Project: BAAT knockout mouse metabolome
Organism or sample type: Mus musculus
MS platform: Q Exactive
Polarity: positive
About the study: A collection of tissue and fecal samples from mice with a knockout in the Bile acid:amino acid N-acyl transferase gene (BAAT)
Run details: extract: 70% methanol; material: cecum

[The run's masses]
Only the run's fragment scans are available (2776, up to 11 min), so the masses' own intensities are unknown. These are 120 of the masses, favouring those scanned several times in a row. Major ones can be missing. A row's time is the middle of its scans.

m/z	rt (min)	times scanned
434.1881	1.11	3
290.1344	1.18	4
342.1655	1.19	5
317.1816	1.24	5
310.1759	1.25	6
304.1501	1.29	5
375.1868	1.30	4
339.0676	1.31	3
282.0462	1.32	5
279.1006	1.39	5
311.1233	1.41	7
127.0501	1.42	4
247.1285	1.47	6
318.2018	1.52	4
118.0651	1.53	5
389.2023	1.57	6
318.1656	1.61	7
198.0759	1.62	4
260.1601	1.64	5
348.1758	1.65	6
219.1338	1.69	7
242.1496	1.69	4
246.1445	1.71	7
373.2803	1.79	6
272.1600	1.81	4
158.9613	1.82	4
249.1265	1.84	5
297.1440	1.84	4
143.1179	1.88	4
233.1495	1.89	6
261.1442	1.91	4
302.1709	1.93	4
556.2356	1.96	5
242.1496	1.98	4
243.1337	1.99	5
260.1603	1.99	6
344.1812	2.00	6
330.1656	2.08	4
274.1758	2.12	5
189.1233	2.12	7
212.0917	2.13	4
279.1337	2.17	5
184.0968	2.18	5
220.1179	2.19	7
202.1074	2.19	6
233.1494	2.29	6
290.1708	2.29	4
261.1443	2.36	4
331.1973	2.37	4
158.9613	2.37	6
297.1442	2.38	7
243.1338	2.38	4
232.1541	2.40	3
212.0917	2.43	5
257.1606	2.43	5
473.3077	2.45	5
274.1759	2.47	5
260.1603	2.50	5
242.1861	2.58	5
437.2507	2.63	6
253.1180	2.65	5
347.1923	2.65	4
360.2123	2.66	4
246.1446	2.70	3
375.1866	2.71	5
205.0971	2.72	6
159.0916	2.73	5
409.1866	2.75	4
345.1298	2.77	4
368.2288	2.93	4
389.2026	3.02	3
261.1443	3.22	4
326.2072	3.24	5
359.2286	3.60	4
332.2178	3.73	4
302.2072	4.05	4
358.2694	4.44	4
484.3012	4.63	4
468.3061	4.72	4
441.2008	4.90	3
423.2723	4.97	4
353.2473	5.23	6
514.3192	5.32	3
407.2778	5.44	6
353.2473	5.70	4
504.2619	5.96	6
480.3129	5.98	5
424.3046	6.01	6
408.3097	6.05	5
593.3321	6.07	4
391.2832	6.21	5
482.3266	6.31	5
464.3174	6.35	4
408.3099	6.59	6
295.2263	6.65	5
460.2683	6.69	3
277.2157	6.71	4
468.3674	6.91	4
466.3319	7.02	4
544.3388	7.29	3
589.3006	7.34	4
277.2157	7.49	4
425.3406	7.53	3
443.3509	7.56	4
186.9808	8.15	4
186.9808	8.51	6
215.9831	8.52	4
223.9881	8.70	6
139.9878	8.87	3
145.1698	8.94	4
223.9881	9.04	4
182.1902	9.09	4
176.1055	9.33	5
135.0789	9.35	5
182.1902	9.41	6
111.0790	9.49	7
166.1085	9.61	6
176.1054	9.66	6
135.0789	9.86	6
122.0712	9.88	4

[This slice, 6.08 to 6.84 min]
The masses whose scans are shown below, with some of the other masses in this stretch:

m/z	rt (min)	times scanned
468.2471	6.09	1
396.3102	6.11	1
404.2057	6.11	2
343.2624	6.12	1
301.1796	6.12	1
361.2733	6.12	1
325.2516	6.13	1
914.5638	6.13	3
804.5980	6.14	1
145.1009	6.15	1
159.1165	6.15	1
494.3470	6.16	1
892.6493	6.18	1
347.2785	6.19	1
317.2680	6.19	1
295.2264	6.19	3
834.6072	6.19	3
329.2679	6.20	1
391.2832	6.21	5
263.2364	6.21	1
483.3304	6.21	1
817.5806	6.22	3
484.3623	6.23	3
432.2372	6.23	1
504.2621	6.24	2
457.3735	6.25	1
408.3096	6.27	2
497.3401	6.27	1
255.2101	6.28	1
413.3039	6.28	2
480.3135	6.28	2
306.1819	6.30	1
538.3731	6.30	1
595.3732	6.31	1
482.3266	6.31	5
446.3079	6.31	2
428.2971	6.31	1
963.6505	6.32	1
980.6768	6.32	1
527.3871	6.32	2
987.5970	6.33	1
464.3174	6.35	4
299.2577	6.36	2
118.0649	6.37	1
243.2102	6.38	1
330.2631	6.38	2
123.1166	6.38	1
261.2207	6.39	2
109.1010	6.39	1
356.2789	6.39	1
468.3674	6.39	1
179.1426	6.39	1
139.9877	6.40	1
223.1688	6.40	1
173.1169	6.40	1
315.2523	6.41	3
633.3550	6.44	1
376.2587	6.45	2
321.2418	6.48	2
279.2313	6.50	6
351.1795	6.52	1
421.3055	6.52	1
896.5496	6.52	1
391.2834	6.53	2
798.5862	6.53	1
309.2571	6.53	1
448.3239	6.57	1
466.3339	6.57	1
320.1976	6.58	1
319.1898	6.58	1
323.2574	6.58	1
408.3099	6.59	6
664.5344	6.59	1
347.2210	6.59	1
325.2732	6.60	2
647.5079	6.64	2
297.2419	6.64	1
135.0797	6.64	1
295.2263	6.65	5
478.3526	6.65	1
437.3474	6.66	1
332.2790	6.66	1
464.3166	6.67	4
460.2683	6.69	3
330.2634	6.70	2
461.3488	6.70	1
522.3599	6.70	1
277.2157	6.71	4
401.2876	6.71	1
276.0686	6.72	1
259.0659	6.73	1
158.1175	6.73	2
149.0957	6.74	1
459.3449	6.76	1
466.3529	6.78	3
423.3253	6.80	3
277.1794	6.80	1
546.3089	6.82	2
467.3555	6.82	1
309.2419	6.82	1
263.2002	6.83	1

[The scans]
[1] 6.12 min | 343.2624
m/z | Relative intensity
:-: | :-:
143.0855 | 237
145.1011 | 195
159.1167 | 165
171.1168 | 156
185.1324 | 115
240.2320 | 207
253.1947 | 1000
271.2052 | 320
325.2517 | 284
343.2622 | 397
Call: Ion formula C23H35O2+; adduct and structure open. Confidence 1.00. Class: Steroids and steroid derivatives.
Fragment ions: 143.0855 C11H11+; 145.1011 C11H13+ (loss of C12H22O2); 159.1167 C12H15+ (loss of C11H20O2); 171.1168 C13H15+ (loss of C10H20O2); 185.1324 C14H17+ (loss of C9H18O2); 253.1947 C19H25+ (loss of C4H10O2); 271.2052 C19H27O+ (loss of C4H8O); 325.2517 C23H33O+ (loss of H2O); 343.2622 C23H35O2+ (precursor)

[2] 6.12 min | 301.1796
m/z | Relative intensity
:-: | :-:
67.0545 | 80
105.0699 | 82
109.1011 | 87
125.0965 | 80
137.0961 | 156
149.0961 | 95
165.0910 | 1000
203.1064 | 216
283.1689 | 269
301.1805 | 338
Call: Ion formula C19H25O3+; adduct and structure open. Confidence 0.96.
Fragment ions: 67.0545 C5H7+; 105.0699 C8H9+ (loss of C11H16O3); 109.1011 C8H13+ (loss of C11H12O3); 125.0965 C8H13O+ (loss of C11H12O2); 137.0961 C9H13O+ (loss of C10H12O2); 149.0961 C10H13O+ (loss of C9H12O2); 165.0910 C10H13O2+ (loss of C9H12O); 203.1064 C13H15O2+ (loss of C6H10O); 283.1689 C19H23O2+ (loss of H2O); 301.1805 C19H25O3+ (precursor)

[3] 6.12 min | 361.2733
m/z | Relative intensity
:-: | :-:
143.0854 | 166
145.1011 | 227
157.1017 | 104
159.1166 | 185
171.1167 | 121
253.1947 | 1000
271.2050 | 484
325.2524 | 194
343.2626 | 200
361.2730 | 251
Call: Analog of diosgenin (CC1CCC2(OC1)OC1CC3C4CC=C5CC(O)CCC5(C)C4CCC3(C)C1C2C); mass difference -54.0470, -C4H6. So [M+H]+ of C23H36O3. The scaffold is a hypothesis.
Fragment ions: 143.0854 C11H11+; 145.1011 C11H13+; 157.1017 C12H13+; 159.1166 C12H15+; 171.1167 C13H15+ (loss of C10H22O3); 271.2050 C19H27O+ (loss of C4H10O2); 361.2730 C23H37O3+ (precursor)

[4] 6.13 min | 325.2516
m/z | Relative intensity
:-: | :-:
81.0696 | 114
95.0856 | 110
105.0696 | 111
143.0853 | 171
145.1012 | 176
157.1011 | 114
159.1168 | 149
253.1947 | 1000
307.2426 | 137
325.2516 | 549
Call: Appears at about the same time as scan 3, and the two masses fit one molecule, C23H36O3, as [M+H]+ there and [M+H-2H2O]+ here. That would make the ion C23H33O+.
Fragment ions: 81.0696 C6H9+; 95.0856 C7H11+; 105.0696 C8H9+; 143.0853 C11H11+ (loss of C12H22O); 145.1012 C11H13+ (loss of C12H20O); 157.1011 C12H13+ (loss of C11H20O); 159.1168 C12H15+ (loss of C11H18O); 253.1947 C19H25+ (loss of C4H8O); 307.2426 C23H31+ (loss of H2O); 325.2516 C23H33O+ (precursor)

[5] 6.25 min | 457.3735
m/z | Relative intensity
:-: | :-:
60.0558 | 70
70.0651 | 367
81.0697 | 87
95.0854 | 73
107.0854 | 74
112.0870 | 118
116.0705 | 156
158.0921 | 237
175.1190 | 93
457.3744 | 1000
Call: C24H49N4O4+; most likely C24H48N4O4 as [M+H]+. No structure assigned. Confidence 0.96. Class: Carboxylic acids and derivatives.
Possible structures for C24H48N4O4 [M+H]+ (probability): 8% CCCCCCCCCCCCCCCC(O)CC(=O)NC(CCCNC(=N)N)C(=O)O (in silico); 7% CCCCCCC(O)CCCCCCCCCCC(=O)NC(CCCNC(=N)N)C(=O)O (in silico); 85% other
Fragment ions: 70.0651 C4H8N+; 81.0697 C6H9+; 95.0854 C7H11+; 107.0854 C8H11+; 112.0870 C5H10N3+; 116.0705 C5H10NO2+; 158.0921 C6H12N3O2+; 175.1190 C6H15N4O2+; 457.3744 C24H49N4O4+ (precursor)

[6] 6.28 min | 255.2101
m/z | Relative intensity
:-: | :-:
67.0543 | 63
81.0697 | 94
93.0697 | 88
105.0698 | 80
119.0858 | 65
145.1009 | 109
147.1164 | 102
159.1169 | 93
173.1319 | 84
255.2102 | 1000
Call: Ion formula C19H27+; adduct and structure open. Confidence 1.00. Class: Steroids and steroid derivatives.
Fragment ions: 67.0543 C5H7+ (loss of C14H20); 81.0697 C6H9+ (loss of C13H18); 93.0697 C7H9+ (loss of C12H18); 105.0698 C8H9+ (loss of C11H18); 119.0858 C9H11+ (loss of C10H16); 145.1009 C11H13+ (loss of C8H14); 147.1164 C11H15+ (loss of C8H12); 159.1169 C12H15+ (loss of C7H12); 173.1319 C13H17+ (loss of C6H10); 255.2102 C19H27+ (precursor)

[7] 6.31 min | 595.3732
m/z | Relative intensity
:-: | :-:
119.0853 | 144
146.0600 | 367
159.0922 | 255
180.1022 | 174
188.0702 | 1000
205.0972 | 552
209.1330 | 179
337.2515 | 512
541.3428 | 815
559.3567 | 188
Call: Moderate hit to Trp-CA, C12CCC(C(C)CCC(=O)NC(Cc3c[nH]c4ccccc34)C(=O)O)C1(C)C(O)CC1C2C(O)CC2CC(O)CCC21C; C35H50N2O6 as [M+H]+. The formula is firmer than the structure. Alternative with the same formula: Trp-bMCA (CC(CCC(=O)NC(Cc1c[nH]c2ccccc12)C(=O)O)C1CCC2C3C(O)C(O)C4CC(O)CCC4(C)C3CCC12C).
Fragment ions: 119.0853 C9H11+; 146.0600 C9H8NO+; 159.0922 C10H11N2+; 188.0702 C11H10NO2+; 205.0972 C11H13N2O2+; 209.1330 C16H17+; 337.2515 C24H33O+; 541.3428 C35H45N2O3+ (loss of 3 H2O)

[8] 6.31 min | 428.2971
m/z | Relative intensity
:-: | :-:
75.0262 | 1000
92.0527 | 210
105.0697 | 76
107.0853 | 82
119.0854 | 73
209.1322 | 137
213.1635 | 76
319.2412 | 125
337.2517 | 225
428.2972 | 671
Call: Tentative composition C27H42NOS+. Confidence 0.51.
Fragment ions: 75.0262 C3H7S+; 92.0527 C3H10NS+; 105.0697 C8H9+; 107.0853 C8H11+; 119.0854 C9H11+; 209.1322 C16H17+; 213.1635 C16H21+; 319.2412 C24H31+; 337.2517 C24H33O+ (loss of C3H9NS); 428.2972 C27H42NOS+ (precursor)

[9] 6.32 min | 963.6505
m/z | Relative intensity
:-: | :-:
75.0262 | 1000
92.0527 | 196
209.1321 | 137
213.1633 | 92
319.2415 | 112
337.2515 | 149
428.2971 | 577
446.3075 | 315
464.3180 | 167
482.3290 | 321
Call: Ion formula C54H95N2O8S2+; adduct and structure open. Confidence 0.92. Class: Steroids and steroid derivatives.
Fragment ions: 75.0262 C3H7S+; 92.0527 C3H10NS+; 213.1633 C16H21+; 428.2971 C27H42NOS+; 446.3075 C27H44NO2S+; 464.3180 C27H46NO3S+; 482.3290 C27H48NO4S+

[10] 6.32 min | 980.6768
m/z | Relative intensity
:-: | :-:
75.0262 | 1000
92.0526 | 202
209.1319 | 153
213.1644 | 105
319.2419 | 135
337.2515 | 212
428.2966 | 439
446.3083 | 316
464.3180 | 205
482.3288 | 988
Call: C54H98N3O8S2+; most likely C27H47NO4S as [2M+NH4]+. No structure assigned. Confidence 0.92. Class: Steroids and steroid derivatives. Another ion of the same compound would help confirm this.
Fragment ions: 75.0262 C3H7S+; 92.0526 C3H10NS+; 213.1644 C16H21+; 446.3083 C27H44NO2S+; 464.3180 C27H46NO3S+; 482.3288 C27H48NO4S+

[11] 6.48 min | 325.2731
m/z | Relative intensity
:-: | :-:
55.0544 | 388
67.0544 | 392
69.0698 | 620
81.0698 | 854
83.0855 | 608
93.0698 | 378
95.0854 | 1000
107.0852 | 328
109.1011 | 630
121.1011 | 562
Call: Ion formula C20H37O3+; adduct and structure open. Confidence 1.00.
Fragment ions: 55.0544 C4H7+; 67.0544 C5H7+; 69.0698 C5H9+; 81.0698 C6H9+; 83.0855 C6H11+; 93.0698 C7H9+; 95.0854 C7H11+; 107.0852 C8H11+; 109.1011 C8H13+; 121.1011 C9H13+

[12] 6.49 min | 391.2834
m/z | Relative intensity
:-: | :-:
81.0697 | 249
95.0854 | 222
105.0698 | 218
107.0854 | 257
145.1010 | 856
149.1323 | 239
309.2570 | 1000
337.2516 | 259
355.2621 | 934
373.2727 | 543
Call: Level 2: 12-Ketolithocholic acid | C24H38O4 | [M+H]+ | CC(CCC(=O)O)C1CCC2C3CCC4CC(O)CCC4(C)C3CC(=O)C12C. Belongs to Lipids and lipid-like molecules > Steroids and steroid derivatives.
Fragment ions: 81.0697 C6H9+; 95.0854 C7H11+; 105.0698 C8H9+; 107.0854 C8H11+; 145.1010 C11H13+; 149.1323 C11H17+; 309.2570 C23H33+; 337.2516 C24H33O+ (loss of 3 H2O); 355.2621 C24H35O2+ (loss of 2 H2O); 373.2727 C24H37O3+ (loss of H2O)

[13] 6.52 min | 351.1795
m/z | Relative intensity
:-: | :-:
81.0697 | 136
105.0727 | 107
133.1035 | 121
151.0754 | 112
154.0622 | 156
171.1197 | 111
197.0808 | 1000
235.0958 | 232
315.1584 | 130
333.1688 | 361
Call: C19H27O6+; most likely C19H26O6 as [M+H]+. No structure assigned. Confidence 0.75. Class: Prenol lipids.
Fragment ions: 81.0697 C6H9+; 151.0754 C9H11O2+; 154.0622 C8H10O3+•; 197.0808 C10H13O4+ (loss of C9H14O2); 235.0958 C13H15O4+ (loss of C6H12O2); 315.1584 C19H23O4+ (loss of 2 H2O); 333.1688 C19H25O5+ (loss of H2O)

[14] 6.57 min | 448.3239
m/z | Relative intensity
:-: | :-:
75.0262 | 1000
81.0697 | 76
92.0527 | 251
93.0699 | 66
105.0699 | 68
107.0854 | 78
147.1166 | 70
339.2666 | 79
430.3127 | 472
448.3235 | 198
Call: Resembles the [M+H-H2O]+ spectrum of Met-HDCA (CSCCC(NC(=O)CCC(C)C1CCC2C3CC(O)C4CC(O)CCC4(C)C3CCC12C)C(=O)O, m/z 506.3299); the precursor differs by -C2H2O2. Ion formula C27H46NO2S+. The link is tentative.
Fragment ions: 75.0262 C3H7S+; 81.0697 C6H9+; 92.0527 C3H10NS+; 93.0699 C7H9+; 105.0699 C8H9+; 107.0854 C8H11+; 147.1166 C11H15+; 339.2666 C24H35O+; 430.3127 C27H44NOS+ (loss of H2O); 448.3235 C27H46NO2S+ (precursor)

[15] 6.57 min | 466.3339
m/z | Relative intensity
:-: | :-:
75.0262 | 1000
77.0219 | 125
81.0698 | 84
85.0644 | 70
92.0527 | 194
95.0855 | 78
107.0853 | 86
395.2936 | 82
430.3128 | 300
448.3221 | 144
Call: Tentatively CSCCNC(=O)CCC(C)C1CCC2C3CCC4CC(O)CCC4(C)C3CC(O)C12C or a related isomer (C27H47NO3S, [M+H]+). Confidence 0.51. Class: Steroids and steroid derivatives. This scan alone may not settle the call.
Possible structures for C27H47NO3S [M+H]+ (probability): 35% CSCCNC(=O)CCC(C)C1CCC2C3CCC4CC(O)CCC4(C)C3CC(O)C12C; 15% CSCCNC(=O)CCC(C)C1CCC2C3C(O)CC4CC(O)CCC4(C)C3CCC12C; 50% other
Fragment ions: 75.0262 C3H7S+; 81.0698 C6H9+; 85.0644 C5H9O+; 92.0527 C3H10NS+; 95.0855 C7H11+; 107.0853 C8H11+; 430.3128 C27H44NOS+ (loss of 2 H2O); 448.3221 C27H46NO2S+ (loss of H2O)

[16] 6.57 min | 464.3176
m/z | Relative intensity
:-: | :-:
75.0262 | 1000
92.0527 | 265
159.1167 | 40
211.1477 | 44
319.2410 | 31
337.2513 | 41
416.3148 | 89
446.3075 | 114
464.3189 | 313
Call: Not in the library, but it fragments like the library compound (CSCCNC1CCC2(C)C(C1)CC(O)C1C2CC(O)C2(C)C(C(C)CCC(=O)O)CCC12) offset by -18.0106 = -H2O. Ion formula C27H46NO3S+. Reads as water lost: an anhydro form, or an in-source dehydration ion of the same compound. The formula is firmer than the structure.
Fragment ions: 75.0262 C3H7S+; 92.0527 C3H10NS+; 159.1167 C12H15+; 211.1477 C16H19+; 319.2410 C24H31+; 337.2513 C24H33O+; 446.3075 C27H44NO2S+ (loss of H2O); 464.3189 C27H46NO3S+ (precursor)

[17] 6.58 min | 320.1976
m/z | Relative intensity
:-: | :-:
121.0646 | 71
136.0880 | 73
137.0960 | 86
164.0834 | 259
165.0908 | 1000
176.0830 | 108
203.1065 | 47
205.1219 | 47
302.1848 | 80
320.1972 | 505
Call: Formula candidates: C15H31NO4P+ 0.63; C17H26N3O3+ 0.35. If right, neutral C15H30NO4P, [M+H]+. Under C15H31NO4P+: assigned ions: 137.0960 C9H13O+, 121.0646 C8H9O+.

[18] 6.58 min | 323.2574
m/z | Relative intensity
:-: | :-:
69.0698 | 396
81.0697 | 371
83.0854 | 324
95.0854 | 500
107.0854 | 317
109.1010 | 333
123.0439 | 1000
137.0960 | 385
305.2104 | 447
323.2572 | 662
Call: Ion formula C20H35O3+; adduct and structure open. Confidence 1.00.
Fragment ions: 69.0698 C5H9+; 81.0697 C6H9+; 83.0854 C6H11+; 95.0854 C7H11+; 107.0854 C8H11+; 109.1010 C8H13+; 123.0439 C7H7O2+; 137.0960 C9H13O+ (loss of C11H22O2); 323.2572 C20H35O3+ (precursor)

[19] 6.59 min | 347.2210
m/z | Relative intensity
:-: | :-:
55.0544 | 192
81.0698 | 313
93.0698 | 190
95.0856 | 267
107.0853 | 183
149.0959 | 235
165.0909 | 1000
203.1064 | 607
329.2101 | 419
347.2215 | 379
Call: C21H31O4+; most likely C21H30O4 as [M+H]+. No structure assigned. Confidence 0.93.
Possible structures for C21H30O4 [M+H]+ (probability): 13% Cc1c(C)c2c(c(C)c1O)C=CC(C)(CCCC(C)CCC(=O)O)O2 (in silico); 87% other
Fragment ions: 55.0544 C4H7+; 81.0698 C6H9+; 93.0698 C7H9+; 95.0856 C7H11+; 107.0853 C8H11+; 149.0959 C10H13O+ (loss of C11H18O3); 165.0909 C10H13O2+ (loss of C11H18O2); 203.1064 C13H15O2+ (loss of C8H16O2); 329.2101 C21H29O3+ (loss of H2O); 347.2215 C21H31O4+ (precursor)

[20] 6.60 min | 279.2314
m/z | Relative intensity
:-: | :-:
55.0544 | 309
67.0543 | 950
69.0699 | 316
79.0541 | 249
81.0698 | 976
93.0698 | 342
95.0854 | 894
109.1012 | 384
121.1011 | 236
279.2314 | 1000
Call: Ion formula C18H31O2+; adduct and structure open. Confidence 1.00. Class: Fatty Acyls.
Fragment ions: 55.0544 C4H7+; 67.0543 C5H7+; 69.0699 C5H9+; 79.0541 C6H7+; 81.0698 C6H9+ (loss of C12H22O2); 93.0698 C7H9+ (loss of C11H22O2); 95.0854 C7H11+ (loss of C11H20O2); 109.1012 C8H13+ (loss of C10H18O2); 121.1011 C9H13+ (loss of C9H18O2); 279.2314 C18H31O2+ (precursor)

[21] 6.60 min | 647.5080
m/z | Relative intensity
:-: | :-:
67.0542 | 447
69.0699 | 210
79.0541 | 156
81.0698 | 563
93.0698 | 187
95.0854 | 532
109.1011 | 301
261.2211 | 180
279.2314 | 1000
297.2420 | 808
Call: Ion formula C36H71O9+; adduct and structure open. Another ion of the same compound would help confirm this. Confidence 0.95.
Fragment ions: 67.0542 C5H7+; 69.0699 C5H9+; 79.0541 C6H7+; 81.0698 C6H9+; 93.0698 C7H9+; 95.0854 C7H11+; 109.1011 C8H13+; 261.2211 C18H29O+; 279.2314 C18H31O2+; 297.2420 C18H33O3+

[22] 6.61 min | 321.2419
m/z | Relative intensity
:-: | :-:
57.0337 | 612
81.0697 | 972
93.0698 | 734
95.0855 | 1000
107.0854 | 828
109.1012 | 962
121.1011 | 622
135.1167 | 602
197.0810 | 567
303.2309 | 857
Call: C20H33O3+; most likely C20H32O3 as [M+H]+. No structure assigned. Confidence 0.82.
Possible structures for C20H32O3 [M+H]+ (probability): 6% CC1=C(CCC(C)CC(=O)O)C2(C)CCCC(C)(C)C2CC1=O; 5% 8,12,16-trimethyl-5-oxoheptadeca-7,11,15-trienoic acid, CC(C)=CCCC(C)=CCCC(C)=CCC(=O)CCCC(=O)O; 3% 6-Oxocativic acid, CC1=CC(=O)C2C(C)(C)CCCC2(C)C1CCC(C)CC(=O)O; 3% 8,12,16-trimethyl-4-oxoheptadeca-7,11,15-trienoic acid, CC(C)=CCCC(C)=CCCC(C)=CCCC(=O)CCC(=O)O; 83% other
Fragment ions: 57.0337 C3H5O+; 81.0697 C6H9+; 93.0698 C7H9+; 95.0855 C7H11+; 107.0854 C8H11+; 109.1012 C8H13+; 121.1011 C9H13+; 135.1167 C10H15+ (loss of C10H18O3); 303.2309 C20H31O2+ (loss of H2O)

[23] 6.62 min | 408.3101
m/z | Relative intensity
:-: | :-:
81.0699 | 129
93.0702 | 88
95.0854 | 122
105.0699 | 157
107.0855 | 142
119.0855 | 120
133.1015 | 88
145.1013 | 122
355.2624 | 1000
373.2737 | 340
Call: Elutes with scan 12, and together they fit one molecule, C24H38O4, as [M+H]+ there and [M+NH4]+ here. That would make the ion C24H42NO4+.
Possible structures for C24H38O4 [M+NH4]+ (probability): 37% Apocholic acid, CC(CCC(=O)O)C1CCC2=C3CCC4CC(O)CCC4(C)C3CC(O)C21C; 7% 7alpha-hydroxy-3-oxo-5beta-cholan-24-oate, CC(CCC(=O)O)C1CCC2C3C(O)CC4CC(=O)CCC4(C)C3CCC12C; 56% other
Fragment ions: 81.0699 C6H9+; 93.0702 C7H9+; 95.0854 C7H11+; 105.0699 C8H9+; 107.0855 C8H11+; 119.0855 C9H11+; 133.1015 C10H13+; 145.1013 C11H13+; 355.2624 C24H35O2+ (loss of 2 H2O + NH3); 373.2737 C24H37O3+ (loss of H2O + NH3)

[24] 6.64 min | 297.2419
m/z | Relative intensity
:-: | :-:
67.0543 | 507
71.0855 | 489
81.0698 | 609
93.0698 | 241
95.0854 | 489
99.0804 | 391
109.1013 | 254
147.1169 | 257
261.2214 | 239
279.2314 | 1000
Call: Ion formula C18H33O3+; adduct and structure open. Confidence 1.00.
Fragment ions: 67.0543 C5H7+; 71.0855 C5H11+; 81.0698 C6H9+; 93.0698 C7H9+; 95.0854 C7H11+; 99.0804 C6H11O+ (loss of C12H22O2); 109.1013 C8H13+ (loss of C10H20O3); 147.1169 C11H15+; 261.2214 C18H29O+ (loss of 2 H2O); 279.2314 C18H31O2+ (loss of H2O)

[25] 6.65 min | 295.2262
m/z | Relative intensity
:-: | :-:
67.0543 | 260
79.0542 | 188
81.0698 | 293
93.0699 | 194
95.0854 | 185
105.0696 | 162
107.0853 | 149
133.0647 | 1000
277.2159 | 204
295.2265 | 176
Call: Ion formula C18H31O3+; adduct and structure open. Confidence 1.00.
Fragment ions: 67.0543 C5H7+; 79.0542 C6H7+; 81.0698 C6H9+; 93.0699 C7H9+; 95.0854 C7H11+; 105.0696 C8H9+ (loss of C10H22O3); 107.0853 C8H11+ (loss of C10H20O3); 133.0647 C9H9O+; 277.2159 C18H29O2+ (loss of H2O); 295.2265 C18H31O3+ (precursor)

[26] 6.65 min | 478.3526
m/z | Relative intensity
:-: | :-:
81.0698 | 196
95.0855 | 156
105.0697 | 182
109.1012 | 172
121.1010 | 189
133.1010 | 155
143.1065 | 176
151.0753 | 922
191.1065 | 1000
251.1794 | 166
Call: C28H48NO5+; most likely C28H44O5 as [M+NH4]+. No structure assigned. Confidence 0.95. Class: Prenol lipids.
Fragment ions: 81.0698 C6H9+; 95.0855 C7H11+; 105.0697 C8H9+; 109.1012 C8H13+; 121.1010 C9H13+; 133.1010 C10H13+; 143.1065 C8H15O2+; 151.0753 C9H11O2+; 191.1065 C12H15O2+; 251.1794 C19H23+

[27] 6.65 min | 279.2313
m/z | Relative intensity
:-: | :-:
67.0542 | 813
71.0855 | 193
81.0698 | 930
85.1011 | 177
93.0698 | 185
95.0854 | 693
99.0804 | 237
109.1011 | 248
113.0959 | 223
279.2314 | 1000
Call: Ion formula C18H31O2+; adduct and structure open. Confidence 1.00. Class: Fatty Acyls.
Fragment ions: 67.0542 C5H7+; 71.0855 C5H11+; 81.0698 C6H9+ (loss of C12H22O2); 85.1011 C6H13+ (loss of C12H18O2); 93.0698 C7H9+ (loss of C11H22O2); 95.0854 C7H11+ (loss of C11H20O2); 99.0804 C6H11O+ (loss of C12H20O); 109.1011 C8H13+ (loss of C10H18O2); 113.0959 C7H13O+ (loss of C11H18O); 279.2314 C18H31O2+ (precursor)

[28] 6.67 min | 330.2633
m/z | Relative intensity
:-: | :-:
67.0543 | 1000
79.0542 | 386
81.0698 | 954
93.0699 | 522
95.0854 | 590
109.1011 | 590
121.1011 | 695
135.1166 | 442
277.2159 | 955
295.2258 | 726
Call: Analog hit: alprostadil | CCCCCC(O)C=CC1C(O)CC(=O)C1CCCCCCC(=O)O | [M+NH4]+ | delta -42.0106 | -C2H2O. Ion C18H36NO4+, neutral C18H32O4. Treat the relationship as a lead only.
Fragment ions: 67.0543 C5H7+; 79.0542 C6H7+; 81.0698 C6H9+; 93.0699 C7H9+; 95.0854 C7H11+; 109.1011 C8H13+; 121.1011 C9H13+; 135.1166 C10H15+; 277.2159 C18H29O2+ (loss of 2 H2O + NH3); 295.2258 C18H31O3+ (loss of H2O + NH3)

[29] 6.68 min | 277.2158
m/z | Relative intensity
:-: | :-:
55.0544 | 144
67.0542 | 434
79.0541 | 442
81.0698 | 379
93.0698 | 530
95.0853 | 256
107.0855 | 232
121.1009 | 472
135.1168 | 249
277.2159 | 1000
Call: Comes out with scan 28, and the two masses fit one molecule, C18H32O4, as [M+NH4]+ there and [M+H-2H2O]+ here. That would make the ion C18H29O2+.
Fragment ions: 55.0544 C4H7+; 67.0542 C5H7+; 79.0541 C6H7+ (loss of C12H22O2); 81.0698 C6H9+ (loss of C12H20O2); 93.0698 C7H9+ (loss of C11H20O2); 95.0853 C7H11+ (loss of C11H18O2); 107.0855 C8H11+ (loss of C10H18O2); 121.1009 C9H13+ (loss of C9H16O2); 135.1168 C10H15+ (loss of C8H14O2); 277.2159 C18H29O2+ (precursor)

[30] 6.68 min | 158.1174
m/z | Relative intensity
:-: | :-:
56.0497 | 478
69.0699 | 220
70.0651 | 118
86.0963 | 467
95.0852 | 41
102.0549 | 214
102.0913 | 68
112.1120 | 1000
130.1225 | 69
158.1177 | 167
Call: C8H16NO2+; most likely C8H15NO2 as [M+H]+. No structure assigned. Confidence 0.87.
Possible structures for C8H15NO2 [M+H]+ (probability): 13% 2-(ethenylamino)-4-methylpentanoic acid, C=CNC(CC(C)C)C(=O)O; 4% 2-methyl-4-(2-methylpropyl)-1,3-oxazolidin-5-one, CC(C)CC1NC(C)OC1=O; 83% other
Fragment ions: 56.0497 C3H6N+ (loss of C5H10O2); 69.0699 C5H9+ (loss of C3H7NO2); 70.0651 C4H8N+ (loss of C4H8O2); 86.0963 C5H12N+ (loss of C3H4O2); 95.0852 C7H11+ (loss of CH5NO2); 102.0549 C4H8NO2+ (loss of C4H8); 102.0913 C5H12NO+ (loss of C3H4O); 112.1120 C7H14N+ (loss of CH2O2); 130.1225 C7H16NO+ (loss of CO); 158.1177 C8H16NO2+ (precursor)

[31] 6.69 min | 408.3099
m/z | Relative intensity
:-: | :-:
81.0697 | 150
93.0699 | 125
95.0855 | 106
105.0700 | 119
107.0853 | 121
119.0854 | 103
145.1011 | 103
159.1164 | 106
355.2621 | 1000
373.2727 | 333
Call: Comes out with scan 12, and together they fit one molecule, C24H38O4, as [M+H]+ there and [M+NH4]+ here. The ion is then C24H42NO4+.
Fragment ions: 81.0697 C6H9+; 93.0699 C7H9+; 95.0855 C7H11+; 105.0700 C8H9+; 107.0853 C8H11+; 119.0854 C9H11+; 145.1011 C11H13+; 159.1164 C12H15+; 355.2621 C24H35O2+ (loss of 2 H2O + NH3); 373.2727 C24H37O3+ (loss of H2O + NH3)

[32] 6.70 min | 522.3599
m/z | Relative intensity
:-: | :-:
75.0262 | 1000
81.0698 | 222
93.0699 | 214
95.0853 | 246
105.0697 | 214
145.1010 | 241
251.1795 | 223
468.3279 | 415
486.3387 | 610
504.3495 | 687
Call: Tentative composition C30H52NO4S+. Confidence 0.59.
Fragment ions: 75.0262 C3H7S+; 81.0698 C6H9+; 93.0699 C7H9+; 95.0853 C7H11+; 105.0697 C8H9+; 145.1010 C11H13+; 251.1795 C19H23+; 468.3279 C30H46NOS+ (loss of 3 H2O); 486.3387 C30H48NO2S+ (loss of 2 H2O); 504.3495 C30H50NO3S+ (loss of H2O)

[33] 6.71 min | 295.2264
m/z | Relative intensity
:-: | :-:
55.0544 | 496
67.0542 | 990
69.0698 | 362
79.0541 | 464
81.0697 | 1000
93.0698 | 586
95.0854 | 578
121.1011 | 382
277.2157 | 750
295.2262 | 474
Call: Appears at about the same time as scan 28, and the two masses fit one molecule, C18H32O4, as [M+NH4]+ there and [M+H-H2O]+ here. That would make the ion C18H31O3+.
Fragment ions: 55.0544 C4H7+; 67.0542 C5H7+; 69.0698 C5H9+; 79.0541 C6H7+; 81.0697 C6H9+; 93.0698 C7H9+; 95.0854 C7H11+; 121.1011 C9H13+ (loss of C9H18O3); 277.2157 C18H29O2+ (loss of H2O); 295.2262 C18H31O3+ (precursor)

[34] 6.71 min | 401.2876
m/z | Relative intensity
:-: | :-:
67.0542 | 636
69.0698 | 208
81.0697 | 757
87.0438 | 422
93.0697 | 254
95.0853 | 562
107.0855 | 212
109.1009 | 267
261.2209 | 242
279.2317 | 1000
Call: Tentative composition C22H41O6+. Confidence 0.69.
Fragment ions: 67.0542 C5H7+; 69.0698 C5H9+; 81.0697 C6H9+; 87.0438 C4H7O2+; 93.0697 C7H9+; 95.0853 C7H11+; 107.0855 C8H11+; 109.1009 C8H13+; 279.2317 C18H31O2+ (loss of C4H10O4)

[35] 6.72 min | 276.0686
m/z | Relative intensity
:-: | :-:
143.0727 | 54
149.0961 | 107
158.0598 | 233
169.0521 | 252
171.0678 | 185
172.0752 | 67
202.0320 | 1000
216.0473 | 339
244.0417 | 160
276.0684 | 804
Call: Ion formula C14H14NO3S+; adduct and structure open. Confidence 0.99.
Fragment ions: 158.0598 C10H8NO+ (loss of C4H6O2S); 169.0521 C11H7NO+•; 171.0678 C11H9NO+•; 172.0752 C11H10NO+ (loss of C3H4O2S); 202.0320 C11H8NOS+ (loss of C3H6O2); 216.0473 C12H10NOS+ (loss of C2H4O2); 244.0417 C13H10NO2S+ (loss of CH4O); 276.0684 C14H14NO3S+ (precursor)

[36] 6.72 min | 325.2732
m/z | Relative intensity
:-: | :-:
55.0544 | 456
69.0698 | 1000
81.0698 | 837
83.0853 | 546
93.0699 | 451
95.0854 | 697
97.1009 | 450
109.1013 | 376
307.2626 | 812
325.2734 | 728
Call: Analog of FA 16:1; mass difference +70.0419, +C4H6O. That gives C20H36O3 ([M+H]+). The link is tentative.
Fragment ions: 55.0544 C4H7+; 69.0698 C5H9+; 81.0698 C6H9+; 83.0853 C6H11+; 93.0699 C7H9+; 95.0854 C7H11+; 97.1009 C7H13+; 109.1013 C8H13+; 307.2626 C20H35O2+ (loss of H2O); 325.2734 C20H37O3+ (precursor)

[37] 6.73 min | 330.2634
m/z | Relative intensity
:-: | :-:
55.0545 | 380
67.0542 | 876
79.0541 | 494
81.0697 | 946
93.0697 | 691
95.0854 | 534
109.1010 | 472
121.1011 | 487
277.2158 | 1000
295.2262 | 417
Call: C18H36NO4+; most likely C18H32O4 as [M+NH4]+. No structure assigned. Confidence 0.97.
Fragment ions: 55.0545 C4H7+; 67.0542 C5H7+; 79.0541 C6H7+; 81.0697 C6H9+; 93.0697 C7H9+; 95.0854 C7H11+; 109.1010 C8H13+; 121.1011 C9H13+; 277.2158 C18H29O2+ (loss of 2 H2O + NH3); 295.2262 C18H31O3+ (loss of H2O + NH3)

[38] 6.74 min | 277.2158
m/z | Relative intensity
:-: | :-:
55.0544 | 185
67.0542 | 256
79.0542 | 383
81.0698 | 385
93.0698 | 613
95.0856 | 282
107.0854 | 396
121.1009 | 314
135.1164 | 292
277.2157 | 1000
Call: Appears at about the same time as scan 28, and the two masses fit one molecule, C18H32O4, as [M+NH4]+ there and [M+H-2H2O]+ here. So this ion is probably C18H29O2+.
Fragment ions: 55.0544 C4H7+; 67.0542 C5H7+; 79.0542 C6H7+ (loss of C12H22O2); 81.0698 C6H9+ (loss of C12H20O2); 93.0698 C7H9+ (loss of C11H20O2); 95.0856 C7H11+ (loss of C11H18O2); 107.0854 C8H11+ (loss of C10H18O2); 121.1009 C9H13+ (loss of C9H16O2); 135.1164 C10H15+ (loss of C8H14O2); 277.2157 C18H29O2+ (precursor)

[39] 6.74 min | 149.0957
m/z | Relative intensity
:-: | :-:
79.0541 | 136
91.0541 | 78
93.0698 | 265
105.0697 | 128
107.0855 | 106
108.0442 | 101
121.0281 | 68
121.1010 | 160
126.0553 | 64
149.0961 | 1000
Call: Ion formula C10H13O+; adduct and structure open. Confidence 1.00.
Fragment ions: 79.0541 C6H7+ (loss of C4H6O); 91.0541 C7H7+ (loss of C3H6O); 93.0698 C7H9+ (loss of C3H4O); 105.0697 C8H9+ (loss of C2H4O); 107.0855 C8H11+ (loss of C2H2O); 121.1010 C9H13+ (loss of CO); 149.0961 C10H13O+ (precursor)

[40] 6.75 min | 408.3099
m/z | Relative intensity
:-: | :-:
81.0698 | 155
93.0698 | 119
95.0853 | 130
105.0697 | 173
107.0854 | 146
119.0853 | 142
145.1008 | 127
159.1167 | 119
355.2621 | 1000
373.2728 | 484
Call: This mass peaks at the same time as that of scan 12, and together they fit one molecule, C24H38O4, as [M+H]+ there and [M+NH4]+ here. So this ion is probably C24H42NO4+.
Fragment ions: 81.0698 C6H9+; 93.0698 C7H9+; 95.0853 C7H11+; 105.0697 C8H9+; 107.0854 C8H11+; 119.0853 C9H11+; 145.1008 C11H13+; 159.1167 C12H15+; 355.2621 C24H35O2+ (loss of 2 H2O + NH3); 373.2728 C24H37O3+ (loss of H2O + NH3)

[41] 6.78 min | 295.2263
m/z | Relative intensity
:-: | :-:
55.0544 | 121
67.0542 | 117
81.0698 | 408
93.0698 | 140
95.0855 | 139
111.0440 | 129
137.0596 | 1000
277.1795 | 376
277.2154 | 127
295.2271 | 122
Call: Comes out with scan 28, and the two masses fit one molecule, C18H32O4, as [M+NH4]+ there and [M+H-H2O]+ here. The ion is then C18H31O3+.
Fragment ions: 55.0544 C4H7+; 67.0542 C5H7+; 81.0698 C6H9+; 93.0698 C7H9+; 95.0855 C7H11+; 111.0440 C6H7O2+ (loss of C12H24O); 137.0596 C8H9O2+ (loss of C10H22O); 277.2154 C18H29O2+ (loss of H2O); 295.2271 C18H31O3+ (precursor)

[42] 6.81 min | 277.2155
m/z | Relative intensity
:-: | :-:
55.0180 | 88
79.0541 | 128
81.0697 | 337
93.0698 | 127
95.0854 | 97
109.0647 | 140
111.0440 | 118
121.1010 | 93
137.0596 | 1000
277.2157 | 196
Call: Elutes with scan 28, and together they fit one molecule, C18H32O4, as [M+NH4]+ there and [M+H-2H2O]+ here. That would make the ion C18H29O2+.
Fragment ions: 55.0180 C3H3O+; 79.0541 C6H7+ (loss of C12H22O2); 81.0697 C6H9+ (loss of C12H20O2); 93.0698 C7H9+ (loss of C11H20O2); 95.0854 C7H11+ (loss of C11H18O2); 109.0647 C7H9O+ (loss of C11H20O); 111.0440 C6H7O2+ (loss of C12H22); 121.1010 C9H13+ (loss of C9H16O2); 137.0596 C8H9O2+ (loss of C10H20); 277.2157 C18H29O2+ (precursor)

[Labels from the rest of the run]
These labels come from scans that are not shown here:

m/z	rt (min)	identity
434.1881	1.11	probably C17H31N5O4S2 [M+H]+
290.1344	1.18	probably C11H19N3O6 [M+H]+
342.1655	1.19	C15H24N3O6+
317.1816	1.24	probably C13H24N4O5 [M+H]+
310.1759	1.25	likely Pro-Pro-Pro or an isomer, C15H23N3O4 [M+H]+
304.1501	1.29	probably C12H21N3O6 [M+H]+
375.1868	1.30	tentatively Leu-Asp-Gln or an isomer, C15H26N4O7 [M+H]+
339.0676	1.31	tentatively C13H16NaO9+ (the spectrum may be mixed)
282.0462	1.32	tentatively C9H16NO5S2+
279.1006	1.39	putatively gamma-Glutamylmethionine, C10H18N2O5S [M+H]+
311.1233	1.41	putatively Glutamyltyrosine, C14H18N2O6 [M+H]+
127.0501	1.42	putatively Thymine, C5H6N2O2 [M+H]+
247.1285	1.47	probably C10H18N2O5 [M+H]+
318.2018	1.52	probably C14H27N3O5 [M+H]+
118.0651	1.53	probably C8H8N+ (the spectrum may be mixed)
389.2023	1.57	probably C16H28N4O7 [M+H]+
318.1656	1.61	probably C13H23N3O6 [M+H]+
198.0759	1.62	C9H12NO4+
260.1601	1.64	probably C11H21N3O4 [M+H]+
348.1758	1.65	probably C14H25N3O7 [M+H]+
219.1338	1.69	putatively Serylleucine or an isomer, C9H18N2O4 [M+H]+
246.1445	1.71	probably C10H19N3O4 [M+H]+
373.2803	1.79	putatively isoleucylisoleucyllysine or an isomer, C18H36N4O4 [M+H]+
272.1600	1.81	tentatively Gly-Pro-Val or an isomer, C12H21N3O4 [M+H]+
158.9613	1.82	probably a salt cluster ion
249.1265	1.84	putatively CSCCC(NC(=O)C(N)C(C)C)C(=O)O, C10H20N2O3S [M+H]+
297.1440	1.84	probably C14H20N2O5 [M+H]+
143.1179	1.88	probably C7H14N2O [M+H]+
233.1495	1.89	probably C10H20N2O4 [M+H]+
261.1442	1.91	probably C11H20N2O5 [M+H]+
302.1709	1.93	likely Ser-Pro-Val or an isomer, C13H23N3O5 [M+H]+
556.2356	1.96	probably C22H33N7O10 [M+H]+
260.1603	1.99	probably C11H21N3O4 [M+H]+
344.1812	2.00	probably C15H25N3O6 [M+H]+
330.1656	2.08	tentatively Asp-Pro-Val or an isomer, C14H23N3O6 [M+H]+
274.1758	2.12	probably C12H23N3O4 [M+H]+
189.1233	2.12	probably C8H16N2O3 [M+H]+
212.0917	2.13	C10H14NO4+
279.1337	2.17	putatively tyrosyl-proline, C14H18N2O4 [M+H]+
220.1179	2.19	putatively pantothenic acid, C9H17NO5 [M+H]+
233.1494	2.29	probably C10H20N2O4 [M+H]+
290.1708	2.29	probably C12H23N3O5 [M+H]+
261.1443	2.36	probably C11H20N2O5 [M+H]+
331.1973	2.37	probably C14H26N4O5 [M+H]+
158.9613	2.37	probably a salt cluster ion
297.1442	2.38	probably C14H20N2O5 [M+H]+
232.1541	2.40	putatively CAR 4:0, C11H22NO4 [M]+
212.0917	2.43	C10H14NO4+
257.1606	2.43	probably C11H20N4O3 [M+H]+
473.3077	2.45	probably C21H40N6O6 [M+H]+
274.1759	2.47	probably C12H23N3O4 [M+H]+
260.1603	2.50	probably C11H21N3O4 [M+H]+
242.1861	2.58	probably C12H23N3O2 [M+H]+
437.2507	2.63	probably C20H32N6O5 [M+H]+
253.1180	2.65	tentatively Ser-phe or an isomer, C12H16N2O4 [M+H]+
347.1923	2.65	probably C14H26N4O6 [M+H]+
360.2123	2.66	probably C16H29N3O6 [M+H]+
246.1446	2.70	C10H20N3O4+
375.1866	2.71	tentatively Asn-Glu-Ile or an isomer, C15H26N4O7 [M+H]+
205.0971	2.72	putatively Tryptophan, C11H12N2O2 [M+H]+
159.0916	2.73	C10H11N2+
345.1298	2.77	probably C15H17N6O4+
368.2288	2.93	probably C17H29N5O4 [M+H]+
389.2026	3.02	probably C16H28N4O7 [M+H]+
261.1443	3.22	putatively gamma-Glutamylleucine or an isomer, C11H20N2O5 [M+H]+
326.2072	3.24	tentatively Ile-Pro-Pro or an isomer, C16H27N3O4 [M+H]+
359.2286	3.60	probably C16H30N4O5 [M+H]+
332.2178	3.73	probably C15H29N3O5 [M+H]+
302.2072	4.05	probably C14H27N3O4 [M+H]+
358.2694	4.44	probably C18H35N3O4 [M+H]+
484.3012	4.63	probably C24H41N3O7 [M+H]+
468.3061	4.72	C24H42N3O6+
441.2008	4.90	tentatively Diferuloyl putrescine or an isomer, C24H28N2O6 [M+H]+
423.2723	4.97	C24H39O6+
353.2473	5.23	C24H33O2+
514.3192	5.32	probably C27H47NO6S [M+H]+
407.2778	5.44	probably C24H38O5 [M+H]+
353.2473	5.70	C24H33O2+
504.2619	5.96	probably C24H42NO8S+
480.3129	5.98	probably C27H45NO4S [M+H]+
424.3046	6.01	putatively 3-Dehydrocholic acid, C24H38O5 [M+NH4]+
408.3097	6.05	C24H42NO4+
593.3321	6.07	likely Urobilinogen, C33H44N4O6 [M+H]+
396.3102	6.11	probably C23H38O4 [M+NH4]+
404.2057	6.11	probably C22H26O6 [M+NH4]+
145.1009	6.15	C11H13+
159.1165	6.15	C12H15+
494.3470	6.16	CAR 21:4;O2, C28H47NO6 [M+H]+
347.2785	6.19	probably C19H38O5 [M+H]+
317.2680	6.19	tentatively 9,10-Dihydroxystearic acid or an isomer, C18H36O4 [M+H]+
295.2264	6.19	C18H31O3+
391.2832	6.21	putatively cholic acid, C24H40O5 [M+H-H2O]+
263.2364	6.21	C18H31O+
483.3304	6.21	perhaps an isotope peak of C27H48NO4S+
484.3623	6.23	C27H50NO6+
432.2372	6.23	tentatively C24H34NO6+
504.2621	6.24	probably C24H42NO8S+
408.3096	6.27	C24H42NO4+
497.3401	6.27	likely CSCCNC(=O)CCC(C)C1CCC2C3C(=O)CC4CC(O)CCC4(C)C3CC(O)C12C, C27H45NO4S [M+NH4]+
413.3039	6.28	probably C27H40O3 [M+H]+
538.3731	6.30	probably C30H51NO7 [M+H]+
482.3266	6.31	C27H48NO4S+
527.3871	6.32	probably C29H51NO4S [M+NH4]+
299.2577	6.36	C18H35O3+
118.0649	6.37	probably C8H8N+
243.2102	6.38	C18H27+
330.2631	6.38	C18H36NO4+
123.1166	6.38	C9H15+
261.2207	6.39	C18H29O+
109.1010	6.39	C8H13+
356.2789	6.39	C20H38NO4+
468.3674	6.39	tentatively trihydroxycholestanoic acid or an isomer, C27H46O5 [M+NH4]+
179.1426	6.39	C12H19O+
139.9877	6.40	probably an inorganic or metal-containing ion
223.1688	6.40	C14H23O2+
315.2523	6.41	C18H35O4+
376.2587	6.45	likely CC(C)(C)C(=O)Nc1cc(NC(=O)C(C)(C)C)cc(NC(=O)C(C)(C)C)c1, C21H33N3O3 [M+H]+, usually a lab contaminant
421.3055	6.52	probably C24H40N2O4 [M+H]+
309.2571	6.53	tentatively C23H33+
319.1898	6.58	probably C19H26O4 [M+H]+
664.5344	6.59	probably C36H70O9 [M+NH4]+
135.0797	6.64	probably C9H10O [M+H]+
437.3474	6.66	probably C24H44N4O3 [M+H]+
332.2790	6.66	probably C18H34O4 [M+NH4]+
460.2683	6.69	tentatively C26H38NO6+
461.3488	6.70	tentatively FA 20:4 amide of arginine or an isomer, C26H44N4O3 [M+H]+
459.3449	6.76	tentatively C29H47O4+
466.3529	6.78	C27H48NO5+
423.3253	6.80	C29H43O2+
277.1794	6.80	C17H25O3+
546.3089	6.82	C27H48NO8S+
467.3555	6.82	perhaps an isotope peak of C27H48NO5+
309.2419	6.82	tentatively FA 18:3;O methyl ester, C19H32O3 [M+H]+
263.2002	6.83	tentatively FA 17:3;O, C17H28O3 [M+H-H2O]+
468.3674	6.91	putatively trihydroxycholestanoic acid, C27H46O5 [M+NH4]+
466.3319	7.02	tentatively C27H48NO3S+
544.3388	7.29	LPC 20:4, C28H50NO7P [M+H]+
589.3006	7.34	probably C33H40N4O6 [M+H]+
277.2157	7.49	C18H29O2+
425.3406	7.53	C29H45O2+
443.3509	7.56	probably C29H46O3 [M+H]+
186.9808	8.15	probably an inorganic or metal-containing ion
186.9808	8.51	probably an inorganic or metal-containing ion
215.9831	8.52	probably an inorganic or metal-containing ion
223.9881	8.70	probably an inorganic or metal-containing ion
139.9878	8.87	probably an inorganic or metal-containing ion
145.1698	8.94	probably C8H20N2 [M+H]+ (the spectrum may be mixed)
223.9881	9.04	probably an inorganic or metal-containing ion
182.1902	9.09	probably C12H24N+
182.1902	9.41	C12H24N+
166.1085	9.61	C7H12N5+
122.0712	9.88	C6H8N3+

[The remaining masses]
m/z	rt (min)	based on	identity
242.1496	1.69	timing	probably [M+H-H2O]+ of the molecule that gives 260.1601 (C11H21N3O4)
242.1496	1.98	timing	probably [M+H-H2O]+ of the molecule that gives 260.1603 (C11H21N3O4)
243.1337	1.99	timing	probably [M+H-NH3]+ of the molecule that gives 260.1603 (C11H21N3O4)
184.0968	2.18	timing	probably [M+H-2H2O]+ of the molecule that gives 220.1179 (putatively pantothenic acid)
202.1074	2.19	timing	probably [M+H-H2O]+ of the molecule that gives 220.1179 (putatively pantothenic acid)
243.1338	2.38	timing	probably [M+H-H2O]+ of the molecule that gives 261.1443 (C11H20N2O5)
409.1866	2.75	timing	probably [2M+H]+ of the molecule that gives 205.0971 (putatively Tryptophan)
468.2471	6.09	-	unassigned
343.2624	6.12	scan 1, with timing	probably [M+H-H2O]+ of the molecule that gives 361.2733 (C23H36O3)
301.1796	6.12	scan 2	C19H25O3+
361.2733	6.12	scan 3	probably C23H36O3 [M+H]+
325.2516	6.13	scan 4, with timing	probably [M+H-2H2O]+ of the molecule that gives 361.2733 (C23H36O3)
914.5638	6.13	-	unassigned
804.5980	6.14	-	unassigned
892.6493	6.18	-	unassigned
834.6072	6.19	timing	probably [2M+NH4]+ of the molecule that gives 391.2832 (putatively cholic acid)
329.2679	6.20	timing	probably [M+H-H2O]+ of the molecule that gives 347.2785 (C19H38O5)
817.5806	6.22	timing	probably [2M+H]+ of the molecule that gives 391.2832 (putatively cholic acid)
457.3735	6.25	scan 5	probably C24H48N4O4 [M+H]+
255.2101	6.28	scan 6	C19H27+
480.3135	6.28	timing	probably [M+H]+ of the molecule that gives 497.3401 (C27H45NO4S)
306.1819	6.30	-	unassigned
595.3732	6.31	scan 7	tentatively Trp-CA or an isomer, C35H50N2O6 [M+H]+
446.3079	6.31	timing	probably [M+H-2H2O]+ of the molecule that gives 980.6768 (C27H47NO4S)
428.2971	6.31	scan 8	tentatively C27H42NOS+
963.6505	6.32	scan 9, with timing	probably [2M+H]+ of the molecule that gives 980.6768 (C27H47NO4S)
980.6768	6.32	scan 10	probably C27H47NO4S [2M+NH4]+
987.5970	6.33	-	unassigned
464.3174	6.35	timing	probably [M+H-H2O]+ of the molecule that gives 980.6768 (C27H47NO4S)
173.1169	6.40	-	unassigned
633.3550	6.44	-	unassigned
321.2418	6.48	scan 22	probably C20H32O3 [M+H]+
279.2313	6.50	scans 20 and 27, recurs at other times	C18H31O2+ (perhaps background, or a peak's tail)
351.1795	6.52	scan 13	probably C19H26O6 [M+H]+
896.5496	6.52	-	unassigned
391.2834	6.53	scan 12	putatively 12-Ketolithocholic acid, C24H38O4 [M+H]+
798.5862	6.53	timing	probably [2M+NH4]+ of the molecule that gives 391.2834 (putatively 12-Ketolithocholic acid)
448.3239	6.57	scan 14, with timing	probably [M+H-H2O]+ of the molecule that gives 466.3339 (C27H47NO3S)
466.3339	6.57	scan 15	tentatively CSCCNC(=O)CCC(C)C1CCC2C3CCC4CC(O)CCC4(C)C3CC(O)C12C or an isomer, C27H47NO3S [M+H]+
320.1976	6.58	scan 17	unassigned
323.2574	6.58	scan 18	C20H35O3+
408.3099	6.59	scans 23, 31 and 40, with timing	probably [M+NH4]+ of the molecule that gives 391.2834 (putatively 12-Ketolithocholic acid)
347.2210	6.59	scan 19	probably C21H30O4 [M+H]+
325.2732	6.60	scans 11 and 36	probably C20H36O3 [M+H]+
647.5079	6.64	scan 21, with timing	probably [M+H]+ of the molecule that gives 664.5344 (C36H70O9)
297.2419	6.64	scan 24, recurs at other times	C18H33O3+ (perhaps background, or a peak's tail)
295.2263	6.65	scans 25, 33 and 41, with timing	probably [M+H-H2O]+ of the molecule that gives 330.2634 (C18H32O4)
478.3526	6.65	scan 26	probably C28H44O5 [M+NH4]+
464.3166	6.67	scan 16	C27H46NO3S+
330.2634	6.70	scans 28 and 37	probably C18H32O4 [M+NH4]+
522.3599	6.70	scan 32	tentatively C30H52NO4S+
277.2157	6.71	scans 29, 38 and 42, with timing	probably [M+H-2H2O]+ of the molecule that gives 330.2634 (C18H32O4)
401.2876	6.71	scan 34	tentatively C22H41O6+
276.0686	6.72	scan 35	C14H14NO3S+
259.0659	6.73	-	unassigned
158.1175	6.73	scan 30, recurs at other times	probably C8H15NO2 [M+H]+ (perhaps background, or a peak's tail)
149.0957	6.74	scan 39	C10H13O+
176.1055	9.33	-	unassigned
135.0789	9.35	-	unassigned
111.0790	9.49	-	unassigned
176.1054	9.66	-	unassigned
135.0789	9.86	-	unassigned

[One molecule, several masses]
- At 1.64 min, 2 masses probably come from one molecule, C11H21N3O4: 260.1601 [M+H]+ and 242.1496 [M+H-H2O]+.
- At 1.99 min, 3 masses probably come from one molecule, C11H21N3O4: 260.1603 [M+H]+, 242.1496 [M+H-H2O]+ and 243.1337 [M+H-NH3]+.
- At 2.19 min, 3 masses probably come from one molecule, putatively pantothenic acid (C9H17NO5): 220.1179 [M+H]+, 202.1074 [M+H-H2O]+ and 184.0968 [M+H-2H2O]+.
- At 2.36 min, 2 masses probably come from one molecule, C11H20N2O5: 261.1443 [M+H]+ and 243.1338 [M+H-H2O]+.
- At 2.72 min, 2 masses probably come from one molecule, putatively Tryptophan (C11H12N2O2): 205.0971 [M+H]+ and 409.1866 [2M+H]+.
- At 6.12 min, 3 masses probably come from one molecule, C23H36O3: 361.2733 [M+H]+, 343.2624 [M+H-H2O]+ and 325.2516 [M+H-2H2O]+.
- At 6.19 min, 2 masses probably come from one molecule, C19H38O5: 347.2785 [M+H]+ and 329.2679 [M+H-H2O]+.
- At 6.21 min, 3 masses probably come from one molecule, putatively cholic acid (C24H40O5): 391.2832 [M+H-H2O]+, 817.5806 [2M+H]+ and 834.6072 [2M+NH4]+.
- At 6.27 min, 2 masses probably come from one molecule, likely CSCCNC(=O)CCC(C)C1CCC2C3C(=O)CC4CC(O)CCC4(C)C3CC(O)C12C (C27H45NO4S): 497.3401 [M+NH4]+ and 480.3135 [M+H]+.
- At 6.32 min, 4 masses probably come from one molecule, C27H47NO4S: 980.6768 [2M+NH4]+, 464.3174 [M+H-H2O]+, 446.3079 [M+H-2H2O]+ and 963.6505 [2M+H]+.
- At 6.53 min, 3 masses probably come from one molecule, putatively 12-Ketolithocholic acid (C24H38O4): 391.2834 [M+H]+, 408.3099 [M+NH4]+ and 798.5862 [2M+NH4]+.
- At 6.57 min, 2 masses probably come from one molecule, tentatively CSCCNC(=O)CCC(C)C1CCC2C3CCC4CC(O)CCC4(C)C3CC(O)C12C or an isomer (C27H47NO3S): 466.3339 [M+H]+ and 448.3239 [M+H-H2O]+.
- At 6.59 min, 2 masses probably come from one molecule, C36H70O9: 664.5344 [M+NH4]+ and 647.5079 [M+H]+.
- At 6.70 min, 3 masses probably come from one molecule, C18H32O4: 330.2634 [M+NH4]+, 295.2263 [M+H-H2O]+ and 277.2157 [M+H-2H2O]+.